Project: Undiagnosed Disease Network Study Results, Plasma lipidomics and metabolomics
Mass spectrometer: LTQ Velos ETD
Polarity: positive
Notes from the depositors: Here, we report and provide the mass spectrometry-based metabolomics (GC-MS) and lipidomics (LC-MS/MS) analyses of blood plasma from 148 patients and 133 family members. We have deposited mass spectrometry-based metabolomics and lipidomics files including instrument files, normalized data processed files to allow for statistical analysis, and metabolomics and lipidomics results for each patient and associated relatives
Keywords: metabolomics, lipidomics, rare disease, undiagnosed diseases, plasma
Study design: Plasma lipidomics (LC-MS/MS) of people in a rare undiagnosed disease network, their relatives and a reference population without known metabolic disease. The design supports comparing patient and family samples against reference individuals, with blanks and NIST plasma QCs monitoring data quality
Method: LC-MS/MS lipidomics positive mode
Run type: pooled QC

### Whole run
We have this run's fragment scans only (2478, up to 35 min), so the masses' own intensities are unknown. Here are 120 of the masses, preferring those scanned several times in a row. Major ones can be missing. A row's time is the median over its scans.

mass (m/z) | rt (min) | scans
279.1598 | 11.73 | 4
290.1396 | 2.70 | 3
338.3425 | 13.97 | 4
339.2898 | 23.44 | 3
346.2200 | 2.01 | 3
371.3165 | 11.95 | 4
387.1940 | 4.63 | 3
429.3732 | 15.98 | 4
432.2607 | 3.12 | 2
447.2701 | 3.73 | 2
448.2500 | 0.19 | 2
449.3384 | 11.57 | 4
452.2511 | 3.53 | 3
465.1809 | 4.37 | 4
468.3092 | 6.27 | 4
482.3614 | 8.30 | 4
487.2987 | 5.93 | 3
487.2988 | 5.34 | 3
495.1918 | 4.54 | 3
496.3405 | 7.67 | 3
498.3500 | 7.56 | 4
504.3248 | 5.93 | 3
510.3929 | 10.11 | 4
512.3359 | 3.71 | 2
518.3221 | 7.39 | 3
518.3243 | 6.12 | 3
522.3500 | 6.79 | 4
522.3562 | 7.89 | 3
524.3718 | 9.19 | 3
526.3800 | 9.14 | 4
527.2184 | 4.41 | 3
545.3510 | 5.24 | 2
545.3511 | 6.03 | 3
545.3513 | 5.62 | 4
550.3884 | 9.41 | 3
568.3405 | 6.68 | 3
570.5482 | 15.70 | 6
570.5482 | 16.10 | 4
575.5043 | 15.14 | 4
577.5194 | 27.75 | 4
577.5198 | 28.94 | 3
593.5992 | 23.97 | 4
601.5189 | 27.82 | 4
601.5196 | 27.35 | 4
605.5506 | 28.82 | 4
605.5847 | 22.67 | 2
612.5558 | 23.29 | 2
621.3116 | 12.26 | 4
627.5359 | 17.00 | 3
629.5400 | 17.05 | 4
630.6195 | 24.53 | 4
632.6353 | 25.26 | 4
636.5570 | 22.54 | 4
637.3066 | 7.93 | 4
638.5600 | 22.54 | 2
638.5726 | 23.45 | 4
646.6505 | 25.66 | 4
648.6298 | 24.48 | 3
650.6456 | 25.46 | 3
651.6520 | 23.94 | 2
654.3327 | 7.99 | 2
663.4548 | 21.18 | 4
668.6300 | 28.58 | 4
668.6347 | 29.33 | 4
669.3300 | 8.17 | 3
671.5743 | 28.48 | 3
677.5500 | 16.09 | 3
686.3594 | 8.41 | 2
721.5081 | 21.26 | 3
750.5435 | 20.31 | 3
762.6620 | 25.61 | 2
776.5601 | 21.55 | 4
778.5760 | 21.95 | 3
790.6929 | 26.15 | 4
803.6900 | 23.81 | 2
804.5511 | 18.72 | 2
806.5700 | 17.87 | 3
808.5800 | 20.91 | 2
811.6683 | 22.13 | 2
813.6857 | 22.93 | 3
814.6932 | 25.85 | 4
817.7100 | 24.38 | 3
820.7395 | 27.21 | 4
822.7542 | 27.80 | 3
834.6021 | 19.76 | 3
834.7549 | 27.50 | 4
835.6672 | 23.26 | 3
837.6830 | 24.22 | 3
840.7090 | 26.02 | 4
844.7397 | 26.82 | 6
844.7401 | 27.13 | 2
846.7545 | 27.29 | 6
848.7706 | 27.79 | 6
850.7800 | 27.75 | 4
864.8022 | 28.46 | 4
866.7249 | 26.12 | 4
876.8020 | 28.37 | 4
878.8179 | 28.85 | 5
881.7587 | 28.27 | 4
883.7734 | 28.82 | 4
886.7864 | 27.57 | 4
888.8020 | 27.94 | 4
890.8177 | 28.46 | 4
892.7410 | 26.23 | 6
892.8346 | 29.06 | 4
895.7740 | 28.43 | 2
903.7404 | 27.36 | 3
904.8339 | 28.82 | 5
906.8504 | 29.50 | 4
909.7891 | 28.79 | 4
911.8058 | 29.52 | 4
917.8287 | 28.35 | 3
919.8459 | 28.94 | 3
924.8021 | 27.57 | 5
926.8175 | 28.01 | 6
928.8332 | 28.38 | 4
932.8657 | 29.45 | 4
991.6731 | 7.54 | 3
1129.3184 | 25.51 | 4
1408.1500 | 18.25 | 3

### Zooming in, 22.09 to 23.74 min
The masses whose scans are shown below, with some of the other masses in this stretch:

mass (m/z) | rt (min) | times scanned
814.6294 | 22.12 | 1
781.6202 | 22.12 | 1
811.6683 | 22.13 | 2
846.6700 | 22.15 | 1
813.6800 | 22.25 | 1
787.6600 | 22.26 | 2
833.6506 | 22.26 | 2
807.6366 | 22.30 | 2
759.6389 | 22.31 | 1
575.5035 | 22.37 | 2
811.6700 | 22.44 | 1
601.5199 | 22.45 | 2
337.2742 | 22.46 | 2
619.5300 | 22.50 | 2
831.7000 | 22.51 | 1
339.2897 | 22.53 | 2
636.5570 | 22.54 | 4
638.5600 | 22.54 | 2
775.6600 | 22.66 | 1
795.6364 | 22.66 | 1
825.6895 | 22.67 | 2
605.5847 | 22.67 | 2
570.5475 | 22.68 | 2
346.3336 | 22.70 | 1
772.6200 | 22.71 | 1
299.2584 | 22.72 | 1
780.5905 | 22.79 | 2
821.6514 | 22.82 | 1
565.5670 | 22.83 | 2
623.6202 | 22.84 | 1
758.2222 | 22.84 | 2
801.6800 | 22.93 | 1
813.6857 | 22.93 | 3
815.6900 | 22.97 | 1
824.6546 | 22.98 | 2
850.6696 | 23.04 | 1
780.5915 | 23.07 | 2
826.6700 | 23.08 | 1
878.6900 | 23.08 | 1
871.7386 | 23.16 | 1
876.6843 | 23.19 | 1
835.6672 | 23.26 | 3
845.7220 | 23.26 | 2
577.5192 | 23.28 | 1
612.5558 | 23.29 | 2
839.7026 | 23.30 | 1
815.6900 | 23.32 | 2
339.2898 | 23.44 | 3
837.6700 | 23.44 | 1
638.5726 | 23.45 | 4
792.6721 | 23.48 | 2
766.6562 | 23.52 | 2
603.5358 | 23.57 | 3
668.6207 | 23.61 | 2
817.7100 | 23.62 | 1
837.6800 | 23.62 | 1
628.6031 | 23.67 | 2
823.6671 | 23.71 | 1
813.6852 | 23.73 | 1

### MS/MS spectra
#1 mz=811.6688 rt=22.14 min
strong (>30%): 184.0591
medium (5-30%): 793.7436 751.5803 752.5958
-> Best ion formula, uncertain: C47H92N2O6P+. A better scan would help confirm this.

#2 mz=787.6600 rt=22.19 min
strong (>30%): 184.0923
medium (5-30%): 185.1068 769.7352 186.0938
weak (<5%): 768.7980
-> Best ion formula, uncertain: C45H90N2O6P+. The selected precursor is its M+2 isotope peak.

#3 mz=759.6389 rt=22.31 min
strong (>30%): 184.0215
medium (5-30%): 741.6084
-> Composition C43H88N2O6P+; not identified further. A better scan would help confirm this. Some main peaks are unassigned, so the spectrum may be mixed.

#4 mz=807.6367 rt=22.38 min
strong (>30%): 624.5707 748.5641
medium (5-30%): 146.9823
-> A weak lead: SM 40:2;O2, C45H89N2O6P, [M+Na]+.
Assigned peaks: 146.9823 C2H5NaO4P+; 748.5641 C42H80NNaO6P+ (C3H9N lost)

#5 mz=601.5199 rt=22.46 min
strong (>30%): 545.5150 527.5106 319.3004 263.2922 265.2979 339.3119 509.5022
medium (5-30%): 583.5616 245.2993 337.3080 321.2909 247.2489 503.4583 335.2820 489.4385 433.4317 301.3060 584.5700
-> Best ion formula, uncertain: C39H69O4+. A better scan would help confirm this.

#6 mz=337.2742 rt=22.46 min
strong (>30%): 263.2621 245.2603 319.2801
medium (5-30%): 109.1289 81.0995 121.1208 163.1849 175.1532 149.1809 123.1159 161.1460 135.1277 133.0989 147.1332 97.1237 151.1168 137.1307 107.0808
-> Best ion formula, uncertain: C21H37O3+. Some main peaks are unassigned, so the spectrum may be mixed.

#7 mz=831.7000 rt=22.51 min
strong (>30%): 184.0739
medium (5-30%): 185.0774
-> Ion C47H96N2O7P+, likely [M+H]+ of C47H95N2O7P; structure open.
Assigned peaks: 184.0739 C5H15NO4P+

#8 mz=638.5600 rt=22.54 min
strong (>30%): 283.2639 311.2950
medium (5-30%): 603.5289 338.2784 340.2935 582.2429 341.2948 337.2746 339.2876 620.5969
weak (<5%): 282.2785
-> Reads as inorganic or metal-containing ion. A better scan would help confirm this.

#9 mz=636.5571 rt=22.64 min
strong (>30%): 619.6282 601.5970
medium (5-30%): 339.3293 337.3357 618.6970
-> Reads as inorganic or metal-containing ion.

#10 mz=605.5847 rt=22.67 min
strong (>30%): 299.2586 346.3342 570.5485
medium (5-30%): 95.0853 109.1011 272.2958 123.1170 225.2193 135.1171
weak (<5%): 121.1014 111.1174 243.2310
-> Losses from the precursor: H2O + NH3 to 570.5485. By mass alone: 135.1171 C10H15+, 123.1170 C9H15+, 109.1011 C8H13+, 95.0853 C7H11+.

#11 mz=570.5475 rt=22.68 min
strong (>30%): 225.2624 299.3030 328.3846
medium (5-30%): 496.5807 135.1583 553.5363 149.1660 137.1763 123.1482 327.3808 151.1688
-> Best ion formula, uncertain: C35H72NO4+. A better scan would help confirm this.

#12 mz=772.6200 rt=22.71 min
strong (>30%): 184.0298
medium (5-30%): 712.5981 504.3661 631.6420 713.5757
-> Best ion formula, uncertain: C44H87NO7P+. A better scan would help confirm this.

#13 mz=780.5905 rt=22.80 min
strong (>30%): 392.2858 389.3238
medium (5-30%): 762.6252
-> Composition C45H83NO7P+; not identified further. A better scan would help confirm this.

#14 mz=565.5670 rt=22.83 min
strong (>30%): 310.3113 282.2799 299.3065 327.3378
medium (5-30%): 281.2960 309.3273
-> Likely N-[2-(hexadecanoylamino)ethyl]octadecanamide, CCCCCCCCCCCCCCCCCC(=O)NCCNC(=O)CCCCCCCCCCCCCCC or a close isomer (C36H72N2O2, [M+H]+).
Assigned peaks: 281.2960 C18H37N2+; 282.2799 C18H36NO+; 299.3065 C18H39N2O+; 309.3273 C20H41N2+; 310.3113 C20H40NO+; 327.3378 C20H43N2O+

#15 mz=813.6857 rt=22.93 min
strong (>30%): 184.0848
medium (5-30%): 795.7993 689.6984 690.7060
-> Likely the lipid SM 42:2;O2 (C47H93N2O6P, [M+H]+). A better scan would help confirm this.
Assigned peaks: 184.0848 C8H12N2O3+•

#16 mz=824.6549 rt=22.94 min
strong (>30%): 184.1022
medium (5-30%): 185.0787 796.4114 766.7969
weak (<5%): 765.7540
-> Best ion formula, uncertain: C48H91NO7P+. A better scan would help confirm this.

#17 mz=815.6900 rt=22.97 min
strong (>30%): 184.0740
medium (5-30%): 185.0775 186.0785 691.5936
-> Likely the lipid SM 42:2;O2 (C47H93N2O6P, [M+H]+). The selected precursor is its M+2 isotope peak.

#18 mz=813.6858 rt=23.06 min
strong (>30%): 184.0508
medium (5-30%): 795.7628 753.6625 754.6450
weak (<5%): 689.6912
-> Likely the lipid SM 42:2;O2 (C47H93N2O6P, [M+H]+).
Assigned peaks: 689.6912 C45H89N2O2+; 753.6625 C45H90N2O4P+ (C2H4O2 lost); 754.6450 C45H89NO5P+ (C2H5NO lost)

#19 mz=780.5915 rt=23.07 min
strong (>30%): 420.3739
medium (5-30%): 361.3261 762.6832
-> Best ion formula, uncertain: C45H83NO7P+. A better scan would help confirm this.

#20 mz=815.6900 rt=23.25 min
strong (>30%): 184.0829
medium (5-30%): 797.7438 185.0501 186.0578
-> Best ion formula, uncertain: C47H94N2O6P+. The selected precursor is its M+2 isotope peak.

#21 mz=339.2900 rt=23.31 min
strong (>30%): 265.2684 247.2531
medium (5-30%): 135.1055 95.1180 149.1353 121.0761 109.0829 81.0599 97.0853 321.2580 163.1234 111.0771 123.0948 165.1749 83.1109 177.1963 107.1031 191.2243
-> Best ion formula, uncertain: C21H39O3+. A better scan would help confirm this. Some main peaks are unassigned, so the spectrum may be mixed.

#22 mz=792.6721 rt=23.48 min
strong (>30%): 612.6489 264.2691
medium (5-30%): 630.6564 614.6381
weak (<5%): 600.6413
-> Best ion formula, uncertain: C48H90NO7+.

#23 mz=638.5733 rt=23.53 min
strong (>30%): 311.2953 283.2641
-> Best ion formula, uncertain: C39H76NO5+.
Assigned peaks: 283.2641 C18H35O2+; 311.2953 C20H39O2+

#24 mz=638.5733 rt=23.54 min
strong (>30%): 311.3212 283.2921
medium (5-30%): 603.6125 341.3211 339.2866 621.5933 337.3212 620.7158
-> Composition C39H76NO5+; not identified further. A better scan would help confirm this.

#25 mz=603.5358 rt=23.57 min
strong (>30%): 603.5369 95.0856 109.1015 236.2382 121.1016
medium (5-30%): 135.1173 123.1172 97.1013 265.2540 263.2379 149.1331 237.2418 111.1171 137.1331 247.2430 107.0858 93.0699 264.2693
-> Ion C39H71O4+, likely [M+H-H2O]+ of C39H72O5; structure open. Class: Glycerolipids.
Assigned peaks: 93.0699 C7H9+; 95.0856 C7H11+; 97.1013 C7H13+; 107.0858 C8H11+; 109.1015 C8H13+; 111.1171 C8H15+; 121.1016 C9H13+; 123.1172 C9H15+; 135.1173 C10H15+; 137.1331 C10H17+; 149.1331 C11H17+; 247.2430 C18H31+; 263.2379 C18H31O+; 265.2540 C18H33O+; 603.5369 precursor

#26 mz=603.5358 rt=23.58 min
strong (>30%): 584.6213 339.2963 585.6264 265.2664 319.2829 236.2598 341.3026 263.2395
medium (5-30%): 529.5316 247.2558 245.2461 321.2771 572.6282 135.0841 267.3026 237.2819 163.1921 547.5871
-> Best ion formula, uncertain: C39H71O4+.

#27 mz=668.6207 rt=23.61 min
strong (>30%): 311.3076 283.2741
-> Best ion formula, uncertain: C41H82NO5+. A better scan would help confirm this. Some main peaks are unassigned, so the spectrum may be mixed.

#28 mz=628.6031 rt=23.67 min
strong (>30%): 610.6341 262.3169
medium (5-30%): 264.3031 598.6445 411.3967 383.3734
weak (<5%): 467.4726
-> Reads as inorganic or metal-containing ion.

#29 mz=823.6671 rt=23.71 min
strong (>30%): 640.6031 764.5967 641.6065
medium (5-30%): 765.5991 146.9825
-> Ion C46H93N2NaO6P+, likely [M+Na]+ of C46H93N2O6P; structure open.
Assigned peaks: 146.9825 C2H5NaO4P+; 764.5967 C43H84NNaO6P+ (C3H9N lost)

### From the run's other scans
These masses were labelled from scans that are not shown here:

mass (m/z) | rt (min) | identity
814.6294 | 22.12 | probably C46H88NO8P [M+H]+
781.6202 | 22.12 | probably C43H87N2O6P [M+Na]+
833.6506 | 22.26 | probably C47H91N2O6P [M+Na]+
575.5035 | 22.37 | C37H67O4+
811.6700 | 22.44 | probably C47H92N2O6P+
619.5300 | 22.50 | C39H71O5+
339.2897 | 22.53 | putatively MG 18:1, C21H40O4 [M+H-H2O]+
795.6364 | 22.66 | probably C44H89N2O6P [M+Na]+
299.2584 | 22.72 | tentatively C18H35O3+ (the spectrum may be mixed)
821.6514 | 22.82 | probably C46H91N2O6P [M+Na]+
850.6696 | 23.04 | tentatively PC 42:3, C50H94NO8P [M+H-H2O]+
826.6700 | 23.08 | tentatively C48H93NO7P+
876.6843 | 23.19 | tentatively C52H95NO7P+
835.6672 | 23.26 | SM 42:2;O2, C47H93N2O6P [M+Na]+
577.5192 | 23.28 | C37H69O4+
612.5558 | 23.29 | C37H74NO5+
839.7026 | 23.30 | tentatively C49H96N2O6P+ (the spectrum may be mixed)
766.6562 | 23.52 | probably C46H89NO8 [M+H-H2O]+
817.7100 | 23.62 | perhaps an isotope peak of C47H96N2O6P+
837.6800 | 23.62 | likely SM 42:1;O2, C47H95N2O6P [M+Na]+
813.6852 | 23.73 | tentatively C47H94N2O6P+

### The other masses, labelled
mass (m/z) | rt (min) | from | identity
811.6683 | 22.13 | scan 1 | tentatively C47H92N2O6P+
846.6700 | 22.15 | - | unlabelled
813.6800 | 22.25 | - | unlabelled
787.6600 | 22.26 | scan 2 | perhaps an isotope peak of C45H90N2O6P+
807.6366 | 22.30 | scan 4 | tentatively SM 40:2;O2, C45H89N2O6P [M+Na]+
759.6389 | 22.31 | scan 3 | probably C43H88N2O6P+ (the spectrum may be mixed)
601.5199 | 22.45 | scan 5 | tentatively C39H69O4+
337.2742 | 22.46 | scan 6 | tentatively C21H37O3+ (the spectrum may be mixed)
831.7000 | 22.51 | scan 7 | probably C47H95N2O7P [M+H]+
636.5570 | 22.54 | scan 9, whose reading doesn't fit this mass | unlabelled
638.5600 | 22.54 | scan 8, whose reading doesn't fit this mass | unlabelled
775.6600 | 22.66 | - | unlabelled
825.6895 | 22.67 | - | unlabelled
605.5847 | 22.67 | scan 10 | unlabelled
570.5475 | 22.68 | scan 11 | tentatively C35H72NO4+
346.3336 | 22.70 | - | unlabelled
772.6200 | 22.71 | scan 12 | tentatively C44H87NO7P+
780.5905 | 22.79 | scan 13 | probably C45H83NO7P+
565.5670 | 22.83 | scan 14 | likely N-[2-(hexadecanoylamino)ethyl]octadecanamide or an isomer, C36H72N2O2 [M+H]+, usually a lab contaminant
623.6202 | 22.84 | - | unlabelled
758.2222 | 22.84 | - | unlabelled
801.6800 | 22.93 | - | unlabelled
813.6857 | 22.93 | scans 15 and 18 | likely SM 42:2;O2, C47H93N2O6P [M+H]+
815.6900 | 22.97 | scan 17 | perhaps an isotope peak of C47H94N2O6P+
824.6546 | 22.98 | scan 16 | tentatively C48H91NO7P+
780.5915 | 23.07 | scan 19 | tentatively C45H83NO7P+
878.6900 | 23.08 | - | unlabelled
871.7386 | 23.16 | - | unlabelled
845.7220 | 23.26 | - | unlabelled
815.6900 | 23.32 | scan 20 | perhaps an isotope peak of C47H94N2O6P+
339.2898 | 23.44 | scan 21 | tentatively C21H39O3+ (the spectrum may be mixed)
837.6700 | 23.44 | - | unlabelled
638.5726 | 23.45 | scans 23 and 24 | tentatively C39H76NO5+
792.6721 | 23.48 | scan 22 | tentatively C48H90NO7+
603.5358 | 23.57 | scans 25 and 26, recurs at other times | probably C39H72O5 [M+H-H2O]+ (perhaps background, or a peak's tail)
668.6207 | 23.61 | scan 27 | tentatively C41H82NO5+ (the spectrum may be mixed)
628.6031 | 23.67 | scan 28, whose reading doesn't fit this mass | unlabelled
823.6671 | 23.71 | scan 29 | probably C46H93N2O6P [M+Na]+